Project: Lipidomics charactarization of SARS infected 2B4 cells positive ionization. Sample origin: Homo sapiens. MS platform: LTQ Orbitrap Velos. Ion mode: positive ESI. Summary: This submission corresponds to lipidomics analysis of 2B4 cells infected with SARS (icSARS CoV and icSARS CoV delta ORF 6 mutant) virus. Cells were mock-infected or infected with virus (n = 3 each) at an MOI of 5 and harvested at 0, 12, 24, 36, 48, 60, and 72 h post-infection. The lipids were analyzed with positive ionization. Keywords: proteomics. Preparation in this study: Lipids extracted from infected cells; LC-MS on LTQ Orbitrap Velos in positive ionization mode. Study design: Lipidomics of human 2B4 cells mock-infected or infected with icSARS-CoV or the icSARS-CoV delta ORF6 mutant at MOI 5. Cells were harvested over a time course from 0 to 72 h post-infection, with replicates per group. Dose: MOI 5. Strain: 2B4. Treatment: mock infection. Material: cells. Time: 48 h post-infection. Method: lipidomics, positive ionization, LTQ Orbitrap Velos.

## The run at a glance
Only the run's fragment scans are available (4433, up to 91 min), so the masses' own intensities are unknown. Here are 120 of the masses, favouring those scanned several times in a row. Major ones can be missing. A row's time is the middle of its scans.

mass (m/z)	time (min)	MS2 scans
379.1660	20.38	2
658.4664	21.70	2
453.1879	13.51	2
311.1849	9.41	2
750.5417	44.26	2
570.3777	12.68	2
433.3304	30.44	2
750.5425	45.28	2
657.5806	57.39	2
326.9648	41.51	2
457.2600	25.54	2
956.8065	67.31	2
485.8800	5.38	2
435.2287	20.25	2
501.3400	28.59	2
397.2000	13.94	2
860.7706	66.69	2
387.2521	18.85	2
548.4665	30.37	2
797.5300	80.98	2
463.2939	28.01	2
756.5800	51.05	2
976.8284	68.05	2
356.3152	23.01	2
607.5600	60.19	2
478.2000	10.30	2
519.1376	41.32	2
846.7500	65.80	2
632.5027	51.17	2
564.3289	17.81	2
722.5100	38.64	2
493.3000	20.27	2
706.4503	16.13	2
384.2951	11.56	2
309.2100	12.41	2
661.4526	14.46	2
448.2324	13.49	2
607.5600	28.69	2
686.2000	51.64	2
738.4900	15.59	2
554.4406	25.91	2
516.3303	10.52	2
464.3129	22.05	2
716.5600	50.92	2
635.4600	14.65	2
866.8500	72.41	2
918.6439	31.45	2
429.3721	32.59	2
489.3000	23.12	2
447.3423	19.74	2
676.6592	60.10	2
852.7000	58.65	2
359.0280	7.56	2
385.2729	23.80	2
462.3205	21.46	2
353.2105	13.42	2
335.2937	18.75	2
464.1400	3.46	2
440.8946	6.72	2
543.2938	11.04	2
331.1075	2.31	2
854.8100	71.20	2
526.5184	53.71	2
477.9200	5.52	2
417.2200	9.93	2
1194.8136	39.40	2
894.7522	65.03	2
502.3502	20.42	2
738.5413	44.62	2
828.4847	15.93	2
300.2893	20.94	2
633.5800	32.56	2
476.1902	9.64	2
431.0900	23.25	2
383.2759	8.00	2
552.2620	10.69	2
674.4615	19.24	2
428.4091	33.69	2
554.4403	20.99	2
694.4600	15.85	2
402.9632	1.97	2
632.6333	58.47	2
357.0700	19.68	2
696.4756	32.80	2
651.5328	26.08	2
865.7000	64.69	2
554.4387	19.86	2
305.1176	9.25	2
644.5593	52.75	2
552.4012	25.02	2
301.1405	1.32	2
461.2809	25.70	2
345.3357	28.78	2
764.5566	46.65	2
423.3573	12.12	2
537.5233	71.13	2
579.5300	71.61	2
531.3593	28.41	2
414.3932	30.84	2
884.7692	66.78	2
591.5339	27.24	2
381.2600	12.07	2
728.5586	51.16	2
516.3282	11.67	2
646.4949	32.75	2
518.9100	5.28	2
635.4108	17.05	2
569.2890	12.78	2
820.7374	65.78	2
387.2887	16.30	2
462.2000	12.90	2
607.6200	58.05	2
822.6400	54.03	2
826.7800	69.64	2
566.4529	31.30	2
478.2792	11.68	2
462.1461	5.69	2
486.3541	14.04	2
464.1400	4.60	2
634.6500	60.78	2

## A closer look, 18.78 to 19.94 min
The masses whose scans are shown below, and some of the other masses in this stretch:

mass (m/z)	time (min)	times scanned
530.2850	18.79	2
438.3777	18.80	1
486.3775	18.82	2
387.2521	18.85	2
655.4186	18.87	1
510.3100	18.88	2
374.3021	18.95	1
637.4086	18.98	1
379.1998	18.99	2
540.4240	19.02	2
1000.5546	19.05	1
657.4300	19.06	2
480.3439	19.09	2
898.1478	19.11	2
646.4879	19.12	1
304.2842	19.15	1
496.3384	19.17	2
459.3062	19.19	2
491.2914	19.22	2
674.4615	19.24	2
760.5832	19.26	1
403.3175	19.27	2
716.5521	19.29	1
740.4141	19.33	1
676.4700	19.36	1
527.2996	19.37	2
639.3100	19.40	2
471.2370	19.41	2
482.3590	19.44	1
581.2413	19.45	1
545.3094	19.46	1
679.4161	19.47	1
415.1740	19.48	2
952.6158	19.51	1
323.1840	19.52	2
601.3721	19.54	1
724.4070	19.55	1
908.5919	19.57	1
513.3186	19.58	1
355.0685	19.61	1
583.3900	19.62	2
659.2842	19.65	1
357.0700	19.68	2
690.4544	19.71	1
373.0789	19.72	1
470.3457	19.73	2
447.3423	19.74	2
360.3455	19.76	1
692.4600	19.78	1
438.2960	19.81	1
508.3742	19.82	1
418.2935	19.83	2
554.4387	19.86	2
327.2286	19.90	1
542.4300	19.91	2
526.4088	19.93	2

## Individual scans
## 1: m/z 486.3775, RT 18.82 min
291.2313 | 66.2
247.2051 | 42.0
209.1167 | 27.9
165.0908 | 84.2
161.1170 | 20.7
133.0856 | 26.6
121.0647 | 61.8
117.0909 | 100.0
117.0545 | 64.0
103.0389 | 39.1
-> Fragment formulas: 165.0908 C10H13O2+, 121.0647 C8H9O+, 117.0909 C6H13O2+, 117.0545 C5H9O3+. Likely CCCCCCCCCc1ccc(OCCOCCOCCOCCOCCOCC)cc1 (C27H48O6, [M+NH4]+). (p = 0.73).
Chance of each structure for C27H48O6 [M+NH4]+: CCCCCCCCCc1ccc(OCCOCCOCCOCCOCCOCC)cc1, p=0.73 | not listed, p=0.27

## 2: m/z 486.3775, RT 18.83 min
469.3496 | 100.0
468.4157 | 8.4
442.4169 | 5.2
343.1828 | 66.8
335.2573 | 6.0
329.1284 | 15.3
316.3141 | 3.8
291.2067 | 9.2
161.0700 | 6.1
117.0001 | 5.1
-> Best ion formula, uncertain: C27H52NO6+. This scan alone may not settle the call.

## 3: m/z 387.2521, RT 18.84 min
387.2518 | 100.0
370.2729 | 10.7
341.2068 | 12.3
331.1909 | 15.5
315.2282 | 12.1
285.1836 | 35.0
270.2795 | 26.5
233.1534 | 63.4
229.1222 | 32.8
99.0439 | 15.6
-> Fragment formulas: 285.1836 C19H25O2+, 233.1534 C15H21O2+, 229.1222 C15H17O2+, 99.0439 C5H7O2+. Best ion formula, uncertain: C24H35O4+. (p = 0.75)

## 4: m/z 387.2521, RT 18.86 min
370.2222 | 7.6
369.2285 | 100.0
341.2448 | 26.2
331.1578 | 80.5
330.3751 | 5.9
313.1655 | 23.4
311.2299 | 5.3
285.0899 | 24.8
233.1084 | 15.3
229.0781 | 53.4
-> Best ion formula, uncertain: C24H35O4+. This scan alone may not settle the call. Much of the strong signal is not assigned to this ion.

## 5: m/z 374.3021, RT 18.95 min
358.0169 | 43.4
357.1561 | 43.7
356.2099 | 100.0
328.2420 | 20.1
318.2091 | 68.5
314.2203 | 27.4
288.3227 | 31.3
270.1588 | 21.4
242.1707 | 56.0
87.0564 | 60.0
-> Best ion formula, uncertain: C22H41NNaO2+. This ion alone may not settle the call. Much of the strong signal is not assigned to this ion.

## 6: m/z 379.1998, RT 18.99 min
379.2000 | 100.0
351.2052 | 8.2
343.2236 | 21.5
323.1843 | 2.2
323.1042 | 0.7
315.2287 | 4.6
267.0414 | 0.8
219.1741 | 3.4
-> Best ion formula, uncertain: C20H33ClNaO3+. (p = 0.57)

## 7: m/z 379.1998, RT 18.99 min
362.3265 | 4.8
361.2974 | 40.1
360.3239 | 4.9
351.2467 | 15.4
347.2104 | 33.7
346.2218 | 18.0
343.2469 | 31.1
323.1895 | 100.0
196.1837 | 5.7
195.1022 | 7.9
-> Best ion formula, uncertain: C20H33ClNaO3+. This ion alone may not settle the call. Much of the strong signal is not assigned to this ion.

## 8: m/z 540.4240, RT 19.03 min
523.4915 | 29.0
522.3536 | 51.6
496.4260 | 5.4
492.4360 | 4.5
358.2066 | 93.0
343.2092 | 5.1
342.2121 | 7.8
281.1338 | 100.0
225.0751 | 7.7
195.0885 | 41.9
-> Best ion formula, uncertain: C31H58NO6+.

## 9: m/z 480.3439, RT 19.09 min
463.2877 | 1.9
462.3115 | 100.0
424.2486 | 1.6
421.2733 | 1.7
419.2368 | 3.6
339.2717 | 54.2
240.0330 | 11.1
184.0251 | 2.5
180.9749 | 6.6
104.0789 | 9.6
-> Composition C24H51NO6P+; not identified further. This scan alone may not settle the call. (p = 0.98)

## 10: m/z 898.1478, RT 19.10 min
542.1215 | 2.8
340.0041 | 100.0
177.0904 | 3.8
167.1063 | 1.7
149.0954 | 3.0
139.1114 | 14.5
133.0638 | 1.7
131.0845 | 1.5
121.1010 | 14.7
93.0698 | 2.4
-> By mass alone: 139.1114 C9H15O+, 121.1010 C9H13+.

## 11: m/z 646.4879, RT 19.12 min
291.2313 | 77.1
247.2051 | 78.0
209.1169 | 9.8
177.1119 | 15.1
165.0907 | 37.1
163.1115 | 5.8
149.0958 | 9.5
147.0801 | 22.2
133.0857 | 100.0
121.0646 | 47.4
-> Assigned ions: 291.2313 C19H31O2+, 247.2051 C17H27O+, 121.0646 C8H9O+. Likely formula C35H64O9 ([M+NH4]+, ion C35H68NO9+). (p = 0.92).
Chance of each structure for C35H64O9 [M+NH4]+: CCCCCCCCCc1ccc(OCCOCCOCCOCCOCCOCCOCCOCCOCCCC)cc1, p=0.08 | CCCCCCCCCc1ccc(OCCOCCOCCOCCOCCOCCOCCOCCOC(C)(C)C)cc1 (in silico), p=0.06 | not listed, p=0.86

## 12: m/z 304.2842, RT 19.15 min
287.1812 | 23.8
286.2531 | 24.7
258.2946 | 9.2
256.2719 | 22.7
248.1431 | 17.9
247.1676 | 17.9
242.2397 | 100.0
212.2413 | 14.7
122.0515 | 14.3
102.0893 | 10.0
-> Composition C17H38NO3+; not identified further. This scan alone may not settle the call. Much of the strong signal is not assigned to this ion.

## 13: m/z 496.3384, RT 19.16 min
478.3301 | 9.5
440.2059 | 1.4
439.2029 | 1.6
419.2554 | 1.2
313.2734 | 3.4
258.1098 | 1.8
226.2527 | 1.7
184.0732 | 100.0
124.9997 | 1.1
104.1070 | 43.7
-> LPC 16:0, C24H50NO7P, [M+H]+; lysophosphatidylcholine by its class-specific fragments. Branching and the place of the chain on the backbone are not determined.

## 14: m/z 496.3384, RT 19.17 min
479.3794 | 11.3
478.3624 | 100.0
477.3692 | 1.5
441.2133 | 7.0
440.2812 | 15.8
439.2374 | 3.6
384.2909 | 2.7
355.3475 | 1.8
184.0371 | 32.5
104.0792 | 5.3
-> Composition C24H51NO7P+; not identified further. This scan alone may not settle the call. Much of the strong signal is not assigned to this ion.

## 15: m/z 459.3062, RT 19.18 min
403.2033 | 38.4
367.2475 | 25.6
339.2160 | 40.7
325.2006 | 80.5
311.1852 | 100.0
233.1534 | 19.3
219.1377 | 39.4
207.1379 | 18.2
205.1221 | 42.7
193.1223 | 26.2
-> Candidate ion formulas, none certain: C23H43N2O7+, score 0.63; C26H44NaO5+, score 0.11. The first would be C23H42N2O7 as [M+H]+. Assuming C23H43N2O7+: assigned ions: 325.2006 C18H29O5+, 311.1852 C17H27O5+.

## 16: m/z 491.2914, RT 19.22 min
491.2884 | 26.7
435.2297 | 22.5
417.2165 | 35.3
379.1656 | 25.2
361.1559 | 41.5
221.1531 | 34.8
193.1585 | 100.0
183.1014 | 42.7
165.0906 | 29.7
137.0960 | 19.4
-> Losses from the precursor: C4H8 to 435.2297. By mass alone: 137.0960 C9H13O+.

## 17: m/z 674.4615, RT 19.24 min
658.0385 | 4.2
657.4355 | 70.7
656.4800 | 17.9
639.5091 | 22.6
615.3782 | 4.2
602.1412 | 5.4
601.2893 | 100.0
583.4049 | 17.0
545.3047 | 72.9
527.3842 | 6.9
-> Best ion formula, uncertain: C39H64NO8+. This scan alone may not settle the call. Much of the strong signal is not assigned to this ion.

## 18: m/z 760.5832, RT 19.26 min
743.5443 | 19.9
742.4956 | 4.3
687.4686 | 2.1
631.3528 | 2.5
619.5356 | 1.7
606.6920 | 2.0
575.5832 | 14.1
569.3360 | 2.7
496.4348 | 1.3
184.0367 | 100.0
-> Composition C42H83NO8P+; not identified further. (p = 0.94)

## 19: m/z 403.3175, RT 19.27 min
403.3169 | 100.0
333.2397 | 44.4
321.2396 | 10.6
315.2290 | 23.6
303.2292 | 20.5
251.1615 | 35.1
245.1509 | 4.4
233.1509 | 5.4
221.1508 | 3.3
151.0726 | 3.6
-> Candidate ion formulas, none certain: C24H44NaO3+, score 0.22.

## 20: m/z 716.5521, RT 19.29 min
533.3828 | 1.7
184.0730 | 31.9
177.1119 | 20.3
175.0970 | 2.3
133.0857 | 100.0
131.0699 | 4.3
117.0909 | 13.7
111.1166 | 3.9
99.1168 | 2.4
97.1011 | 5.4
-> By mass alone: 133.0857 C6H13O3+, 117.0909 C6H13O2+, 97.1011 C7H13+.

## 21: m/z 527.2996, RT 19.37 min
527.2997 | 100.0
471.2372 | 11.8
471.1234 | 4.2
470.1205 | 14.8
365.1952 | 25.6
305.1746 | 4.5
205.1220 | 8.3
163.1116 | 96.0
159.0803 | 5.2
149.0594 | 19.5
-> Likely formula C31H42O7 ([M+H]+, ion C31H43O7+). (p = 0.85).
Chance of each structure: CC(C)(C)c1cc(CCC(=O)OCC2(COC(=O)CCc3ccc(O)c(C(C)(C)C)c3)COC2)ccc1O as [M+H]+ (in silico), p=0.17 | CC(C)(C)c1cc(CCC(=O)OCC(CO)(CO)COC(=O)CCc2ccc(O)c(C(C)(C)C)c2)ccc1O as [M+H-H2O]+, p=0.10 | not listed, p=0.73

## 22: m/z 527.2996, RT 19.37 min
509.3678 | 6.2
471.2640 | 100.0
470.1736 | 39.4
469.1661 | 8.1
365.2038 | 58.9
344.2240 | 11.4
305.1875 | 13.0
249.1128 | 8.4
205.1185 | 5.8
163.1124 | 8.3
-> Best ion formula, uncertain: C31H43O7+. This scan alone may not settle the call. Much of the strong signal is not assigned to this ion.

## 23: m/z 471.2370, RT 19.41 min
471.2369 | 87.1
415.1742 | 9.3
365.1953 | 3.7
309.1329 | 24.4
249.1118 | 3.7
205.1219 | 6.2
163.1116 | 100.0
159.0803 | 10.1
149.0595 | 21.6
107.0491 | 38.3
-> Assigned product ions: 309.1329 C16H21O6+, 163.1116 C11H15O+, 107.0491 C7H7O+. Likely formula C27H34O7 ([M+H]+, ion C27H35O7+). (p = 0.76).
Chance of each structure for C27H34O7 [M+H]+: CC(C)(C)c1cc(CCC(=O)OCC2(COC(=O)CCc3ccc(O)cc3)COC2)ccc1O (in silico), p=0.17 | not listed, p=0.83

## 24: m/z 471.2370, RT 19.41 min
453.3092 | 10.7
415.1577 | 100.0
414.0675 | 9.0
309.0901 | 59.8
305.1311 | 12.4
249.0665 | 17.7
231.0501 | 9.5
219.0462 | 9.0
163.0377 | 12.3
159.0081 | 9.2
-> Composition C27H35O7+; not identified further. This scan alone may not settle the call. Much of the strong signal is not assigned to this ion.

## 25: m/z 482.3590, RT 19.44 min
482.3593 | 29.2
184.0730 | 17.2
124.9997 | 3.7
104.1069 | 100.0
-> Probably LPC O-16:0, C24H52NO6P, as [M+H]+. (p = 0.84)

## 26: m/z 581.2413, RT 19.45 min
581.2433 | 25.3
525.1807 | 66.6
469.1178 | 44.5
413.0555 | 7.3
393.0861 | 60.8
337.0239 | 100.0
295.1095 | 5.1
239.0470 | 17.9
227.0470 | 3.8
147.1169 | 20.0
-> Candidate ion formulas, none certain: C29H43O8P2+, score 0.14. Losses from the precursor: C4H8 to 525.1807. By mass alone: 147.1169 C11H15+.

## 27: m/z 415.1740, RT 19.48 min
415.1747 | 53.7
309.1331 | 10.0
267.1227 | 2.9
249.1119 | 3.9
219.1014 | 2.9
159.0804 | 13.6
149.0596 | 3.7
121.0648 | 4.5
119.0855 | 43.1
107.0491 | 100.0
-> Composition C23H27O7+; not identified further. This scan alone may not settle the call. (p = 0.94)

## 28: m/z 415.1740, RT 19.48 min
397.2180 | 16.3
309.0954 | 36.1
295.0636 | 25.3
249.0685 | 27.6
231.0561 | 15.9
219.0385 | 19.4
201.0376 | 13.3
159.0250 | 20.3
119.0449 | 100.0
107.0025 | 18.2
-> Composition C23H27O7+; not identified further. This scan alone may not settle the call. Much of the strong signal is not assigned to this ion.

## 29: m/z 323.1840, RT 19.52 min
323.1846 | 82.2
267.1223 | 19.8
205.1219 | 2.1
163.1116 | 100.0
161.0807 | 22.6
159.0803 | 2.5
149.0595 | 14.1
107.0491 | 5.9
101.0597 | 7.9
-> Best ion formula, uncertain: C18H27O5+. (p = 0.60).
Chance of each structure for C18H26O5 [M+H]+: CC(C)(C)c1cc(CCC(=O)OCC2(CO)COC2)ccc1O (in silico), p=0.14 | not listed, p=0.86

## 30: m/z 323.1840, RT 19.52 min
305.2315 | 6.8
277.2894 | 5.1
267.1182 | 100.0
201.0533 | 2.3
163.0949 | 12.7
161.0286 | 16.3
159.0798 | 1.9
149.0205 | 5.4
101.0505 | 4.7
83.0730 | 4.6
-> Best ion formula, uncertain: C18H27O5+. This scan alone may not settle the call. Much of the strong signal is not assigned to this ion.

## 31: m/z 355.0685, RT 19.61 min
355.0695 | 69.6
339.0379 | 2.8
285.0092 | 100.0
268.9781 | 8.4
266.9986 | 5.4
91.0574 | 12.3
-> Likely siloxane background ion. (p = 0.95)

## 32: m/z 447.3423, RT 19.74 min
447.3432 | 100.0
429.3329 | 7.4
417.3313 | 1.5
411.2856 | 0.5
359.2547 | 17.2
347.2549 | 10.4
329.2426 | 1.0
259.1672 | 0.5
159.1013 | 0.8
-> Best ion formula, uncertain: C26H48NaO4+. This scan alone may not settle the call. (p = 0.61)

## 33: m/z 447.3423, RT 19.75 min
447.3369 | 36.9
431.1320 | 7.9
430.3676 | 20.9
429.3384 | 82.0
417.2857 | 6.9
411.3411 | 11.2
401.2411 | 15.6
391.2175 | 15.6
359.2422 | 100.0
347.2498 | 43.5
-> Best ion formula, uncertain: C26H48NaO4+. This scan alone may not settle the call. Much of the strong signal is not assigned to this ion.

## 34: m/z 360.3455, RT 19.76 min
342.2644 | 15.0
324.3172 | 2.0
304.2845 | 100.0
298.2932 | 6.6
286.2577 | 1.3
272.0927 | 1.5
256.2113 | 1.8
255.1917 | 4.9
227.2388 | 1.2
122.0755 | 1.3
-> Best ion formula, uncertain: C21H46NO3+. This scan alone may not settle the call. (p = 0.74)

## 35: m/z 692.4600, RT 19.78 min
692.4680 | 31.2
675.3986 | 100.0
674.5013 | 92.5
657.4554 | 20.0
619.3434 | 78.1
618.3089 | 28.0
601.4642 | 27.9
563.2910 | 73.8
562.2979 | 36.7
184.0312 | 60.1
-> Best ion formula, uncertain: C41H62N3O6+. This scan alone may not settle the call. Much of the strong signal is not assigned to this ion.

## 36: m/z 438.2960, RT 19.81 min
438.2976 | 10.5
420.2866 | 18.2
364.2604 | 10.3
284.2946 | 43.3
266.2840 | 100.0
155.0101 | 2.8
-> Fragment formulas: 284.2946 C18H38NO+, 266.2840 C18H36N+. LPE O-16:1, C21H44NO6P, [M+H]+ (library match). Double-bond position and branching are not determined.

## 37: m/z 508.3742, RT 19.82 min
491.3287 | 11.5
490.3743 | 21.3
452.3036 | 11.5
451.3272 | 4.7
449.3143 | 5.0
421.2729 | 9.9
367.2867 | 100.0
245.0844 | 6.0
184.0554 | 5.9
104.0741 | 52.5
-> Best ion formula, uncertain: C26H55NO6P+. This scan alone may not settle the call.

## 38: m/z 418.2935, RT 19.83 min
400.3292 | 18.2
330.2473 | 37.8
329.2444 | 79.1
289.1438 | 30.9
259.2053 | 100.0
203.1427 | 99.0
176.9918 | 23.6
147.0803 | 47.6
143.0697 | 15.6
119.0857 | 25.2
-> Best ion formula, uncertain: C25H40NO4+. This scan alone may not settle the call. (p = 0.83).
Chance of each structure for C25H36O4 [M+NH4]+: Lenabasum, CCCCCCC(C)(C)c1cc(O)c2c(c1)OC(C)(C)C1CC=C(C(=O)O)CC21, p=0.29 | not listed, p=0.71

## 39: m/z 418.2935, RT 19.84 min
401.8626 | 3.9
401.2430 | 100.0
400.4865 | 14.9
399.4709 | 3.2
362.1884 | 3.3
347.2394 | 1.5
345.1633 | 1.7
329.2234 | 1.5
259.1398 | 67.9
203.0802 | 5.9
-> Best ion formula, uncertain: C25H40NO4+. This scan alone may not settle the call. Much of the strong signal is not assigned to this ion.

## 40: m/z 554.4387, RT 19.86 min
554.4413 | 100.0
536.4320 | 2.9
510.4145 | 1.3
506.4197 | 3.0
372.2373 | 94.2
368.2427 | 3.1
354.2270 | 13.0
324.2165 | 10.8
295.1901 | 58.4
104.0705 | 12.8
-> Candidate ion formulas, none certain: C32H60NO6+, score 0.89. The first would be C32H59NO6 as [M+H]+. By mass alone: 104.0705 C4H10NO2+.

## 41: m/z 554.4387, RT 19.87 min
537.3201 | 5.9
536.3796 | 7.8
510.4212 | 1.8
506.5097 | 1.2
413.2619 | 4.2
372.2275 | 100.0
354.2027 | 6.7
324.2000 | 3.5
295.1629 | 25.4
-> Best ion formula, uncertain: C32H60NO6+. This scan alone may not settle the call. Much of the strong signal is not assigned to this ion.

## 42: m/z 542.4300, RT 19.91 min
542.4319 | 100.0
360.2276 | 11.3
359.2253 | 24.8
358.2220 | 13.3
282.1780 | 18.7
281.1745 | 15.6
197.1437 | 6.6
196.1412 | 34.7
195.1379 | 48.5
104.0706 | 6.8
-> By mass alone: 104.0706 C4H10NO2+.

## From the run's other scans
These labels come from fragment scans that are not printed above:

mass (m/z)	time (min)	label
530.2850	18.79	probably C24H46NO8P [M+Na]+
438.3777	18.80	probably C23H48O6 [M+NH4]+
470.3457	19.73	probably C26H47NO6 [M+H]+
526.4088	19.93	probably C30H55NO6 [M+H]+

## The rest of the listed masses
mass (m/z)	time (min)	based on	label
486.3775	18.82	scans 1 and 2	likely CCCCCCCCCc1ccc(OCCOCCOCCOCCOCCOCC)cc1, C27H48O6 [M+NH4]+, usually a lab contaminant
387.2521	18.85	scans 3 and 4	tentatively C24H35O4+
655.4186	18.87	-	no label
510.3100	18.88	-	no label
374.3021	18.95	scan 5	tentatively C22H41NNaO2+ (the spectrum may be mixed)
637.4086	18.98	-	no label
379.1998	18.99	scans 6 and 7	tentatively C20H33ClNaO3+
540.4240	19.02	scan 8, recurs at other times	tentatively C31H58NO6+ (perhaps background, or a peak's tail)
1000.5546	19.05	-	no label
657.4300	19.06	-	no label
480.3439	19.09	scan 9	probably C24H51NO6P+
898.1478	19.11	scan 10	no label
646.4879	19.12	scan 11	probably C35H64O9 [M+NH4]+
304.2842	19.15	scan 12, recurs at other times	probably C17H38NO3+ (the spectrum may be mixed) (perhaps background, or a peak's tail)
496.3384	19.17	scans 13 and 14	LPC 16:0, C24H50NO7P [M+H]+
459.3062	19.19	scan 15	no label
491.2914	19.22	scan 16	no label
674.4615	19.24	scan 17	tentatively C39H64NO8+ (the spectrum may be mixed)
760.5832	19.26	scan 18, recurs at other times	C42H83NO8P+ (perhaps background, or a peak's tail)
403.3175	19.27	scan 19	no label
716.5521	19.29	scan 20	no label
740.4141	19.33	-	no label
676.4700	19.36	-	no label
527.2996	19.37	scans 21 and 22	probably C31H42O7 [M+H]+
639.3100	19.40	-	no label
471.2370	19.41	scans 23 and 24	probably C27H34O7 [M+H]+
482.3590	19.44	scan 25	likely LPC O-16:0, C24H52NO6P [M+H]+
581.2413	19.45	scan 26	no label
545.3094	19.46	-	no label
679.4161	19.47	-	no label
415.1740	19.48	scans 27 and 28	probably C23H27O7+
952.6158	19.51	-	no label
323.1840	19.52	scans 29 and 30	tentatively C18H27O5+
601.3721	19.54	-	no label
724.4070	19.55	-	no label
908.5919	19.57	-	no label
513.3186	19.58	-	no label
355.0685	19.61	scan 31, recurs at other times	probably a siloxane background ion (perhaps background, or a peak's tail)
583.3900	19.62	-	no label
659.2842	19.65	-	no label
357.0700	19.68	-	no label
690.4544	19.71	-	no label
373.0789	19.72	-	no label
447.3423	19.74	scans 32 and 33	tentatively C26H48NaO4+
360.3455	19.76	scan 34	tentatively C21H46NO3+
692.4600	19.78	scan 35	tentatively C41H62N3O6+ (the spectrum may be mixed)
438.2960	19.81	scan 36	putatively LPE O-16:1, C21H44NO6P [M+H]+
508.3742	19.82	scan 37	tentatively C26H55NO6P+
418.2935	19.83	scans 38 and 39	tentatively C25H40NO4+
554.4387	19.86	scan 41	tentatively C32H60NO6+ (the spectrum may be mixed)
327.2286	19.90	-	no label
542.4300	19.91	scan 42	no label